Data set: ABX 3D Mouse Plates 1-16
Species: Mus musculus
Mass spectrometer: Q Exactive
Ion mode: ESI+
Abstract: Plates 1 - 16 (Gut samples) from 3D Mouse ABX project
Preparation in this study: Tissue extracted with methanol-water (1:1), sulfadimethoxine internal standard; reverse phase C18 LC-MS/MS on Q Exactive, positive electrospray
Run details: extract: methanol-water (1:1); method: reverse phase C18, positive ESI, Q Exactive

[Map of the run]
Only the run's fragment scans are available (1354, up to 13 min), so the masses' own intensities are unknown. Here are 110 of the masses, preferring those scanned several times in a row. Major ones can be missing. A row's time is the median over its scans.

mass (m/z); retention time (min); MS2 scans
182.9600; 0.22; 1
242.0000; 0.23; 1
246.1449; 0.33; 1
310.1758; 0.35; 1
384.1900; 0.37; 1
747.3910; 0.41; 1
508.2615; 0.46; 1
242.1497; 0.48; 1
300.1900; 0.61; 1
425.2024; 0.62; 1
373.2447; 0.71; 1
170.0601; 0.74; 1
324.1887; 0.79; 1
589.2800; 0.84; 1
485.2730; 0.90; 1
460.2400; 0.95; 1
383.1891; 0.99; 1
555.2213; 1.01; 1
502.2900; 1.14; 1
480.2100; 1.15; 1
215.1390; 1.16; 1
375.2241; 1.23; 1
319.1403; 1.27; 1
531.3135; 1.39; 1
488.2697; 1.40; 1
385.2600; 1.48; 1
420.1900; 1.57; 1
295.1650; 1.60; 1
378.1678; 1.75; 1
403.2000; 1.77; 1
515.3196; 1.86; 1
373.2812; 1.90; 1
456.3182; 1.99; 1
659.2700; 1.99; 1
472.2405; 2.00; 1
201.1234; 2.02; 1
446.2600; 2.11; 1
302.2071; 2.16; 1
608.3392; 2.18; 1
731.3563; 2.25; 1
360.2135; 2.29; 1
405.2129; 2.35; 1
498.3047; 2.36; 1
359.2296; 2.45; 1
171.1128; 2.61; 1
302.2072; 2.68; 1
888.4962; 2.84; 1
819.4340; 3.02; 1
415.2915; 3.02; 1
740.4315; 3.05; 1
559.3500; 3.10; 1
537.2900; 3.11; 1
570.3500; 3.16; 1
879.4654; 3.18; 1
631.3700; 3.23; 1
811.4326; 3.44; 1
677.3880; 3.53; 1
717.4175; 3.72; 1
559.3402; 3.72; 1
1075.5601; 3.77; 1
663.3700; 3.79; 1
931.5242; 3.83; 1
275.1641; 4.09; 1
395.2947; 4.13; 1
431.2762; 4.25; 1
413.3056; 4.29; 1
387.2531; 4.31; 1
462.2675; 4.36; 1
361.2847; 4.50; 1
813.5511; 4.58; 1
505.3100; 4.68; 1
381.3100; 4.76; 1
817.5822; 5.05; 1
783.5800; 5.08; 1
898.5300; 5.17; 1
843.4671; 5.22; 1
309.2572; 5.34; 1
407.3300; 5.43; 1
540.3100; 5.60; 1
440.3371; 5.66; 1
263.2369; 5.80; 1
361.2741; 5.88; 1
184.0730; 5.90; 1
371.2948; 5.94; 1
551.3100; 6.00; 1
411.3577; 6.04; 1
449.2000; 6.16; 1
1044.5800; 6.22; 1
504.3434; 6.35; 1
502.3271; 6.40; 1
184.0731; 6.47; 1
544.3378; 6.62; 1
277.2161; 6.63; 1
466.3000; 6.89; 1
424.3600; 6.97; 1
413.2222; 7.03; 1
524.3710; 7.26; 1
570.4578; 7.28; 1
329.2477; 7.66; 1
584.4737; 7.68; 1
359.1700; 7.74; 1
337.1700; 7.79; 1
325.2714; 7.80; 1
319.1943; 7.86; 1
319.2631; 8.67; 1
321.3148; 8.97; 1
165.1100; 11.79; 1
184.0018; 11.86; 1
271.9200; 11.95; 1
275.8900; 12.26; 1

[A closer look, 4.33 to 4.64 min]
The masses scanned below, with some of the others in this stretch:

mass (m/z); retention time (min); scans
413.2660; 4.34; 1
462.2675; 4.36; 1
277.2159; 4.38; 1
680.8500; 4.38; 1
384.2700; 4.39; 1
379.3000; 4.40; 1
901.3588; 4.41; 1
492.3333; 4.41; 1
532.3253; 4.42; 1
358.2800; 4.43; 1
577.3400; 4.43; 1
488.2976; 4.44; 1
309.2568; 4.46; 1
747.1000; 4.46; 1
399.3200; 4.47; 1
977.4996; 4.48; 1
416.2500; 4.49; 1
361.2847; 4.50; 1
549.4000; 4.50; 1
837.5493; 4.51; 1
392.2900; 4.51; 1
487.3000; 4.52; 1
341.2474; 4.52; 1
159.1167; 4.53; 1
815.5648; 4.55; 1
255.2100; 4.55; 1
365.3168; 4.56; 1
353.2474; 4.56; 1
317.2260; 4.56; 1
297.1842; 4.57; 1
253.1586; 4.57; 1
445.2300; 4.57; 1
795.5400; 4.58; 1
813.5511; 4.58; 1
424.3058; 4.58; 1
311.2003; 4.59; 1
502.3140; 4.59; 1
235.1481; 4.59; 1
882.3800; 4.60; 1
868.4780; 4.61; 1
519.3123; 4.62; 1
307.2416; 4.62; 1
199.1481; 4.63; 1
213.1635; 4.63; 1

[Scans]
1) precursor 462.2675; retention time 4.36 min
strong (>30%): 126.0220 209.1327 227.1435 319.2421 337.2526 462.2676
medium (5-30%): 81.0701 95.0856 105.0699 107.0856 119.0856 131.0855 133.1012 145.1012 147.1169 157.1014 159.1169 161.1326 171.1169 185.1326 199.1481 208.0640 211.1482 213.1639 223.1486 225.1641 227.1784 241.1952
Best ion formula, uncertain: C26H40NO4S+.
Annotated peaks: m/z 81.0701 C6H9+; m/z 95.0856 C7H11+; m/z 105.0699 C8H9+; m/z 107.0856 C8H11+; m/z 119.0856 C9H11+; m/z 126.0220 C2H8NO3S+; m/z 131.0855 C10H11+; m/z 133.1012 C10H13+; m/z 145.1012 C11H13+; m/z 147.1169 C11H15+; m/z 157.1014 C12H13+; m/z 159.1169 C12H15+; m/z 161.1326 C12H17+; m/z 171.1169 C13H15+; m/z 185.1326 C14H17+; m/z 199.1481 C15H19+; m/z 208.0640 C7H14NO4S+; m/z 209.1327 C16H17+; m/z 211.1482 C16H19+; m/z 213.1639 C16H21+; m/z 223.1486 C17H19+; m/z 225.1641 C17H21+; m/z 227.1435 C16H19O+; m/z 241.1952 C18H25+; m/z 319.2421 C24H31+; m/z 337.2526 C24H33O+ (C2H7NO3S lost); m/z 462.2676 C26H40NO4S+ (precursor)

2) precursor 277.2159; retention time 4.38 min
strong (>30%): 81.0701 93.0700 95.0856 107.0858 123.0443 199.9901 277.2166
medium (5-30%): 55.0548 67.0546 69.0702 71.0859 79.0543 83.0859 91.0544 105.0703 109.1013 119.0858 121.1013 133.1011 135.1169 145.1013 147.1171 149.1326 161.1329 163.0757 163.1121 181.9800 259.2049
Ion formula C18H29O2+; adduct and structure open.
Annotated peaks: m/z 55.0548 C4H7+; m/z 67.0546 C5H7+; m/z 69.0702 C5H9+; m/z 71.0859 C5H11+; m/z 79.0543 C6H7+ (C12H22O2 lost); m/z 81.0701 C6H9+ (C12H20O2 lost); m/z 83.0859 C6H11+ (C12H18O2 lost); m/z 91.0544 C7H7+ (C11H22O2 lost); m/z 93.0700 C7H9+ (C11H20O2 lost); m/z 95.0856 C7H11+ (C11H18O2 lost); m/z 105.0703 C8H9+ (C10H20O2 lost); m/z 107.0858 C8H11+ (C10H18O2 lost); m/z 109.1013 C8H13+ (C10H16O2 lost); m/z 119.0858 C9H11+ (C9H18O2 lost); m/z 121.1013 C9H13+ (C9H16O2 lost); m/z 123.0443 C7H7O2+ (C11H22 lost); m/z 133.1011 C10H13+ (C8H16O2 lost); m/z 135.1169 C10H15+ (C8H14O2 lost); m/z 145.1013 C11H13+ (C7H16O2 lost); m/z 147.1171 C11H15+ (C7H14O2 lost); m/z 149.1326 C11H17+ (C7H12O2 lost); m/z 161.1329 C12H17+ (C6H12O2 lost); m/z 163.0757 C10H11O2+ (C8H18 lost); m/z 163.1121 C11H15O+ (C7H14O lost); m/z 259.2049 C18H27O+ (H2O lost); m/z 277.2166 C18H29O2+ (precursor)

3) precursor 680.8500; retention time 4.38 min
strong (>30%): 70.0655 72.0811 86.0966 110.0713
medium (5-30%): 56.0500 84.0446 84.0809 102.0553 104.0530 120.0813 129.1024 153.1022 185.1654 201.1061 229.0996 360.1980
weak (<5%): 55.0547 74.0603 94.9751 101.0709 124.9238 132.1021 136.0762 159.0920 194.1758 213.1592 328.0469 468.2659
Fragments with one fitting formula: 120.0813 C8H10N+, 110.0713 C5H8N3+, 102.0553 C4H8NO2+, 86.0966 C5H12N+, 84.0809 C5H10N+, 84.0446 C4H6NO+, 72.0811 C4H10N+, 70.0655 C4H8N+, 56.0500 C3H6N+. Possible markers: 120.0813 (phenylalanine immonium), 110.0713 (histidine immonium), 86.0966 (leucine or isoleucine immonium).

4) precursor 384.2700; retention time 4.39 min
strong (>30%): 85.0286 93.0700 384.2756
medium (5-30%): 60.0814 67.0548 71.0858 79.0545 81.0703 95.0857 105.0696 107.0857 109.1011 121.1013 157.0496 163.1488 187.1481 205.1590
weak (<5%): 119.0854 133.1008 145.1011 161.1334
Fragments with one fitting formula: 163.1488 C12H19+, 121.1013 C9H13+, 109.1011 C8H13+, 107.0857 C8H11+, 105.0696 C8H9+, 95.0857 C7H11+, 93.0700 C7H9+, 85.0286 C4H5O2+, 81.0703 C6H9+, 79.0545 C6H7+, 71.0858 C5H11+, 67.0548 C5H7+, 60.0814 C3H10N+. Possible markers: 85.0286 (the acylcarnitine marker).

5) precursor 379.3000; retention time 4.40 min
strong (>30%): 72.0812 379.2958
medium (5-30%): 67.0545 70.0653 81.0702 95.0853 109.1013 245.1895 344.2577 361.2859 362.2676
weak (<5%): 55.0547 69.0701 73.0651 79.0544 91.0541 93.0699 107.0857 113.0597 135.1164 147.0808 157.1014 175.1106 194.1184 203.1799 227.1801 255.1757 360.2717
Fragments with one fitting formula: 109.1013 C8H13+, 95.0853 C7H11+, 93.0699 C7H9+, 81.0702 C6H9+, 79.0544 C6H7+, 72.0812 C4H10N+, 70.0653 C4H8N+, 67.0545 C5H7+.

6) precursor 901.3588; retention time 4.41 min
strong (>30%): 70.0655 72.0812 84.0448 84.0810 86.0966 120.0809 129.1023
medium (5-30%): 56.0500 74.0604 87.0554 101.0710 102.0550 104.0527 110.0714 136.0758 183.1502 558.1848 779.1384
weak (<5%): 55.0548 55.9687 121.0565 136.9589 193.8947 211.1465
Best ion formula, uncertain: C48H54N4NaO12+. Another ion of the same compound would help confirm this.
Annotated peaks: m/z 55.0548 C4H7+; m/z 56.0500 C3H6N+; m/z 70.0655 C4H8N+; m/z 72.0812 C4H10N+; m/z 74.0604 C3H8NO+; m/z 84.0448 C4H6NO+; m/z 84.0810 C5H10N+; m/z 86.0966 C5H12N+; m/z 87.0554 C3H7N2O+; m/z 101.0710 C4H9N2O+; m/z 102.0550 C4H8NO2+; m/z 110.0714 C5H8N3+; m/z 120.0809 C8H10N+; m/z 136.0758 C8H10NO+; m/z 183.1502 C10H19N2O+; m/z 558.1848 C28H29N3NaO8+

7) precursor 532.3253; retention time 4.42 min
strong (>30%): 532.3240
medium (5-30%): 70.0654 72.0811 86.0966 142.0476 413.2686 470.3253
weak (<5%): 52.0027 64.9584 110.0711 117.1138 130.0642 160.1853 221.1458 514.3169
Likely formula C28H47NO7 ([M+Na]+, ion C28H47NNaO7+).
Ranked candidates for C28H47NO7 [M+Na]+: CC(O)C(NC(=O)CCC(C)C1C(O)CC2C3C(O)CC4CC(O)CCC4(C)C3CCC21C)C(=O)O (in silico) (0.07); Thr-CA, CC(O)C(NC(=O)CCC(C)C1CCC2C3C(O)CC4CC(O)CCC4(C)C3CC(O)C12C)C(=O)O (0.06); other (0.87)
Annotated peaks: m/z 70.0654 C4H8N+; m/z 72.0811 C4H10N+; m/z 86.0966 C5H12N+; m/z 142.0476 C4H9NNaO3+; m/z 470.3253 C27H45NNaO4+ (CH2O3 lost); m/z 514.3169 C28H45NNaO6+ (H2O lost); m/z 532.3240 C28H47NNaO7+ (precursor)

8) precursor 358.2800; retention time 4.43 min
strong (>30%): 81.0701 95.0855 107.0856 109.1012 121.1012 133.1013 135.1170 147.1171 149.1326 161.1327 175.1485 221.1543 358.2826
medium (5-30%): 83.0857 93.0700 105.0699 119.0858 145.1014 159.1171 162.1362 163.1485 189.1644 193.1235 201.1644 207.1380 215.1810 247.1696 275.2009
Fragments with one fitting formula: 149.1326 C11H17+, 147.1171 C11H15+, 145.1014 C11H13+, 135.1170 C10H15+, 133.1013 C10H13+, 121.1012 C9H13+, 119.0858 C9H11+, 109.1012 C8H13+, 107.0856 C8H11+, 105.0699 C8H9+, 95.0855 C7H11+, 93.0700 C7H9+, 83.0857 C6H11+, 81.0701 C6H9+.

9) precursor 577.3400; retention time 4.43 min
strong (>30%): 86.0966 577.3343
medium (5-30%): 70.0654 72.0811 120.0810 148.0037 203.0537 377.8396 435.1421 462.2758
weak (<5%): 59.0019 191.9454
Fragments with one fitting formula: 120.0810 C8H10N+, 86.0966 C5H12N+, 72.0811 C4H10N+, 70.0654 C4H8N+. Possible markers: 120.0810 (phenylalanine immonium), 86.0966 (leucine or isoleucine immonium), 70.0654 (proline immonium).

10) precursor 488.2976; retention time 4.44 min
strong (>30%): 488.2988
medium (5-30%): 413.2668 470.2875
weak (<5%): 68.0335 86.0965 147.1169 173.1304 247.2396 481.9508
[M+Na]+ of C26H43NO6; probably glycocholic acid, CC(CCC(=O)NCC(=O)O)C1CCC2C3C(O)CC4CC(O)CCC4(C)C3CC(O)C12C or a near isomer.
Annotated peaks: m/z 86.0965 C5H12N+; m/z 147.1169 C11H15+; m/z 413.2668 C24H38NaO4+ (C2H5NO2 lost); m/z 470.2875 C26H41NNaO5+ (H2O lost); m/z 488.2988 C26H43NNaO6+ (precursor)

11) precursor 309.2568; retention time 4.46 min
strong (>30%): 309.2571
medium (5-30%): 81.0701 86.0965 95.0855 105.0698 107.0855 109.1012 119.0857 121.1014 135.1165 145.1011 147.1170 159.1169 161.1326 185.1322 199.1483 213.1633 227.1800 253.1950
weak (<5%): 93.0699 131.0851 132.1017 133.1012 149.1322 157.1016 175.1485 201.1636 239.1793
Neutral losses: C4H8 to 253.1950. Fragments with one fitting formula: 161.1326 C12H17+, 159.1169 C12H15+, 157.1016 C12H13+, 149.1322 C11H17+, 147.1170 C11H15+, 145.1011 C11H13+, 135.1165 C10H15+, 133.1012 C10H13+, 131.0851 C10H11+, 121.1014 C9H13+, 119.0857 C9H11+, 109.1012 C8H13+, 107.0855 C8H11+, 105.0698 C8H9+, 95.0855 C7H11+, 93.0699 C7H9+, 86.0965 C5H12N+, 81.0701 C6H9+. Possible markers: 86.0965 (leucine or isoleucine immonium).

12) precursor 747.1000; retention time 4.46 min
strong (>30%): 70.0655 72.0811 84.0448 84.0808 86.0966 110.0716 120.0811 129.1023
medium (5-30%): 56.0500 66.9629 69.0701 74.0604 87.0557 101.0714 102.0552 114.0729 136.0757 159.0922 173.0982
Fragments with one fitting formula: 159.0922 C10H11N2+, 136.0757 C8H10NO+, 120.0811 C8H10N+, 110.0716 C5H8N3+, 102.0552 C4H8NO2+, 101.0714 C4H9N2O+, 87.0557 C3H7N2O+, 86.0966 C5H12N+, 84.0808 C5H10N+, 84.0448 C4H6NO+, 74.0604 C3H8NO+, 72.0811 C4H10N+, 70.0655 C4H8N+, 69.0701 C5H9+, 56.0500 C3H6N+. Possible markers: 136.0757 (tyrosine immonium), 120.0811 (phenylalanine immonium), 110.0716 (histidine immonium).

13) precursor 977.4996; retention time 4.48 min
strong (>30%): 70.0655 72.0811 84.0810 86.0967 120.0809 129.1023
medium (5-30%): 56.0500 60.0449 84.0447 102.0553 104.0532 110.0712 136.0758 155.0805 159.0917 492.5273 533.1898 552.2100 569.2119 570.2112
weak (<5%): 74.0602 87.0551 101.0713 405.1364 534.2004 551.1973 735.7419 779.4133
Fragments with one fitting formula: 159.0917 C10H11N2+, 136.0758 C8H10NO+, 120.0809 C8H10N+, 110.0712 C5H8N3+, 102.0553 C4H8NO2+, 86.0967 C5H12N+, 84.0810 C5H10N+, 84.0447 C4H6NO+, 72.0811 C4H10N+, 70.0655 C4H8N+, 60.0449 C2H6NO+, 56.0500 C3H6N+. Possible markers: 136.0758 (tyrosine immonium), 120.0809 (phenylalanine immonium), 110.0712 (histidine immonium).

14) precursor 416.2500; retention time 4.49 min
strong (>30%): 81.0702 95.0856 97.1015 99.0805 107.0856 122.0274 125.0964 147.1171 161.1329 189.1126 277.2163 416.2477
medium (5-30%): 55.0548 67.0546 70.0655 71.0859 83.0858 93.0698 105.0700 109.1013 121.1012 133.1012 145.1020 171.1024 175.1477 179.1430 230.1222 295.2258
Fragments with one fitting formula: 171.1024 C9H15O3+, 161.1329 C12H17+, 147.1171 C11H15+, 145.1020 C11H13+, 133.1012 C10H13+, 125.0964 C8H13O+, 121.1012 C9H13+, 109.1013 C8H13+, 107.0856 C8H11+, 105.0700 C8H9+, 99.0805 C6H11O+, 97.1015 C7H13+, 95.0856 C7H11+, 93.0698 C7H9+, 83.0858 C6H11+, 81.0702 C6H9+, 71.0859 C5H11+, 70.0655 C4H8N+, 67.0546 C5H7+, 55.0548 C4H7+. Possible markers: 70.0655 (proline immonium).

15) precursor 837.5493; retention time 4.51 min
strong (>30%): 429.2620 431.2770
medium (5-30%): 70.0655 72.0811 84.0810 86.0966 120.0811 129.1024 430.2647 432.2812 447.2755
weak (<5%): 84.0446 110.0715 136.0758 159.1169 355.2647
Fragments with one fitting formula: 120.0811 C8H10N+, 86.0966 C5H12N+, 84.0810 C5H10N+, 72.0811 C4H10N+, 70.0655 C4H8N+.

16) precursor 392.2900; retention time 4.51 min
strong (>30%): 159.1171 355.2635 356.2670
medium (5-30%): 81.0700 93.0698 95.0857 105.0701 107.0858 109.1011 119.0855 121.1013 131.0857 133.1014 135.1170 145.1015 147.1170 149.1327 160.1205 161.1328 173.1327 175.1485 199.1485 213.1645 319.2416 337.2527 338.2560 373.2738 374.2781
Fragments with one fitting formula: 173.1327 C13H17+, 161.1328 C12H17+, 159.1171 C12H15+, 149.1327 C11H17+, 147.1170 C11H15+, 145.1015 C11H13+, 135.1170 C10H15+, 133.1014 C10H13+, 131.0857 C10H11+, 121.1013 C9H13+, 119.0855 C9H11+, 109.1011 C8H13+, 107.0858 C8H11+, 105.0701 C8H9+, 95.0857 C7H11+, 93.0698 C7H9+, 81.0700 C6H9+.

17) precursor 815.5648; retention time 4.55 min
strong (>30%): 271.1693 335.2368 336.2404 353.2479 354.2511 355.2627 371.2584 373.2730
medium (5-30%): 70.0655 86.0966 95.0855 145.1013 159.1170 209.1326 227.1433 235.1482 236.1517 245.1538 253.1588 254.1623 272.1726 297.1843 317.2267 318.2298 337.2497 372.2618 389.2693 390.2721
Fragments with one fitting formula: 159.1170 C12H15+, 145.1013 C11H13+, 95.0855 C7H11+, 86.0966 C5H12N+, 70.0655 C4H8N+.

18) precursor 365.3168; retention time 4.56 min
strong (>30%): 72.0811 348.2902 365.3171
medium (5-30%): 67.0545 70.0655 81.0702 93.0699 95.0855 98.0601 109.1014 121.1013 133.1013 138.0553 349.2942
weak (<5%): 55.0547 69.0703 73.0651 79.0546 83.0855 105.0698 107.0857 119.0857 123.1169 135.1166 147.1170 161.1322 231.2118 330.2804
A weak lead: FA 18:3;O amide of putrescine, C22H40N2O2, [M+H]+.
Annotated peaks: m/z 55.0547 C4H7+; m/z 67.0545 C5H7+; m/z 70.0655 C4H8N+; m/z 72.0811 C4H10N+; m/z 73.0651 C4H9O+; m/z 81.0702 C6H9+; m/z 93.0699 C7H9+; m/z 95.0855 C7H11+; m/z 98.0601 C5H8NO+; m/z 107.0857 C8H11+; m/z 109.1014 C8H13+; m/z 119.0857 C9H11+; m/z 121.1013 C9H13+; m/z 133.1013 C10H13+; m/z 135.1166 C10H15+; m/z 138.0553 C7H8NO2+; m/z 147.1170 C11H15+; m/z 348.2902 C22H38NO2+ (NH3 lost); m/z 365.3171 C22H41N2O2+ (precursor)

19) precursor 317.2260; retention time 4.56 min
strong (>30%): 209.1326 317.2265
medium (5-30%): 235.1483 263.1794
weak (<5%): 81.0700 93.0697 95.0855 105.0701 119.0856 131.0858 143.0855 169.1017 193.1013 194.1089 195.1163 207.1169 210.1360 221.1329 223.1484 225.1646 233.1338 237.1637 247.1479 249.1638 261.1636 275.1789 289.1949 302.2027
Best ion formula, uncertain: C24H29+.
Annotated peaks: m/z 95.0855 C7H11+; m/z 119.0856 C9H11+ (C15H18 lost); m/z 207.1169 C16H15+ (C8H14 lost); m/z 209.1326 C16H17+ (C8H12 lost); m/z 221.1329 C17H17+ (C7H12 lost); m/z 223.1484 C17H19+ (C7H10 lost); m/z 235.1483 C18H19+ (C6H10 lost); m/z 247.1479 C19H19+ (C5H10 lost); m/z 249.1638 C19H21+ (C5H8 lost); m/z 261.1636 C20H21+ (C4H8 lost); m/z 263.1794 C20H23+ (C4H6 lost); m/z 275.1789 C21H23+ (C3H6 lost); m/z 317.2265 C24H29+ (precursor)

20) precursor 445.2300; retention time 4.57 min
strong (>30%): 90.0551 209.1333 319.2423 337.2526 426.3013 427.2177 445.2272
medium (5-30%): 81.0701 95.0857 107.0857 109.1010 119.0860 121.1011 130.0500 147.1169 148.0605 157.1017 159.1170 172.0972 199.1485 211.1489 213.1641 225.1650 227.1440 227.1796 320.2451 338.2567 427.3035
Fragments with one fitting formula: 172.0972 C8H14NO3+, 159.1170 C12H15+, 157.1017 C12H13+, 147.1169 C11H15+, 130.0500 C5H8NO3+, 121.1011 C9H13+, 119.0860 C9H11+, 109.1010 C8H13+, 107.0857 C8H11+, 95.0857 C7H11+, 90.0551 C3H8NO2+, 81.0701 C6H9+.

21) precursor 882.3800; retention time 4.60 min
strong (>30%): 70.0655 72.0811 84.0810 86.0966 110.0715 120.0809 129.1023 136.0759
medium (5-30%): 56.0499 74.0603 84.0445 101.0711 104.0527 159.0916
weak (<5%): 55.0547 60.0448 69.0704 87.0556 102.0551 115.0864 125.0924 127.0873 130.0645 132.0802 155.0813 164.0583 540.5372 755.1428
Fragments with one fitting formula: 159.0916 C10H11N2+, 136.0759 C8H10NO+, 120.0809 C8H10N+, 110.0715 C5H8N3+, 101.0711 C4H9N2O+, 86.0966 C5H12N+, 84.0810 C5H10N+, 84.0445 C4H6NO+, 74.0603 C3H8NO+, 72.0811 C4H10N+, 70.0655 C4H8N+, 56.0499 C3H6N+. Possible markers: 136.0759 (tyrosine immonium), 120.0809 (phenylalanine immonium), 110.0715 (histidine immonium).

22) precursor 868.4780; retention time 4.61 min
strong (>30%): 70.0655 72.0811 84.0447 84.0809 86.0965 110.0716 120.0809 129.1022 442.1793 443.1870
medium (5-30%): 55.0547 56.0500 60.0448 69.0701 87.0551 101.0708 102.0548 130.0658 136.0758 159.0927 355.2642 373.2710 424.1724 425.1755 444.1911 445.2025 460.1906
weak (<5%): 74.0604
Fragments with one fitting formula: 136.0758 C8H10NO+, 130.0658 C9H8N+, 120.0809 C8H10N+, 102.0548 C4H8NO2+, 101.0708 C4H9N2O+, 87.0551 C3H7N2O+, 86.0965 C5H12N+, 84.0809 C5H10N+, 84.0447 C4H6NO+, 72.0811 C4H10N+, 70.0655 C4H8N+, 69.0701 C5H9+, 60.0448 C2H6NO+, 56.0500 C3H6N+, 55.0547 C4H7+. Possible markers: 136.0758 (tyrosine immonium), 120.0809 (phenylalanine immonium), 86.0965 (leucine or isoleucine immonium).

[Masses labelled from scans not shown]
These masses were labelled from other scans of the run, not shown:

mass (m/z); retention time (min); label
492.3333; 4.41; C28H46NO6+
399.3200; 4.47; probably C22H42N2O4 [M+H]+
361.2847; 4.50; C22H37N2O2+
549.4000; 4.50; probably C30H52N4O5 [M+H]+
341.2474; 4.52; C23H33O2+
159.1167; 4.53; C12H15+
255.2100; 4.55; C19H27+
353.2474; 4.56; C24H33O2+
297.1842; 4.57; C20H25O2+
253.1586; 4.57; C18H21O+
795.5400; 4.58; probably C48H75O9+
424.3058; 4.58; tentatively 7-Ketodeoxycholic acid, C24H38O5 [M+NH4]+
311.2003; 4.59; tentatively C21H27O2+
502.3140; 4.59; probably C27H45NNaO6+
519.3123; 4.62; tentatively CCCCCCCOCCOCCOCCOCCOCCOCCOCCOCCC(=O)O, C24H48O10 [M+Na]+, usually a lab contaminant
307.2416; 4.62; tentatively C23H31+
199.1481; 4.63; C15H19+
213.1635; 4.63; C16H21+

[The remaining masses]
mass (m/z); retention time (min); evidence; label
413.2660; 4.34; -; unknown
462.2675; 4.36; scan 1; tentatively C26H40NO4S+
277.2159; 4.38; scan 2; C18H29O2+
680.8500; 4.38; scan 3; unknown
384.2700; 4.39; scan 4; unknown
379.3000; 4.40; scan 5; unknown
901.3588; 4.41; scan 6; tentatively C48H54N4NaO12+
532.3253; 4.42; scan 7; probably C28H47NO7 [M+Na]+
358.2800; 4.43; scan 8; unknown
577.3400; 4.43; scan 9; unknown
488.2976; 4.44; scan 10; likely glycocholic acid or an isomer, C26H43NO6 [M+Na]+
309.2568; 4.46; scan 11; unknown
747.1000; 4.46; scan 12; unknown
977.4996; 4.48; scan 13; unknown
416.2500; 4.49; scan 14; unknown
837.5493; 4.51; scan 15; unknown
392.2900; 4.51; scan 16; unknown
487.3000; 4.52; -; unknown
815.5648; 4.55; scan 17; unknown
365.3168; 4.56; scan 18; tentatively FA 18:3;O amide of putrescine, C22H40N2O2 [M+H]+
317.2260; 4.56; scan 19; tentatively C24H29+
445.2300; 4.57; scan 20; unknown
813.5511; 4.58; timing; probably [2M+H]+ of the molecule that gives 424.3058 (tentatively 7-Ketodeoxycholic acid)
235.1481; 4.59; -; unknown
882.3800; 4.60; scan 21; unknown
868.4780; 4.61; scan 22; unknown

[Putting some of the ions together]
- At 4.58 min, 2 masses probably come from one molecule, tentatively 7-Ketodeoxycholic acid (C24H38O5): 424.3058 [M+NH4]+ and 813.5511 [2M+H]+.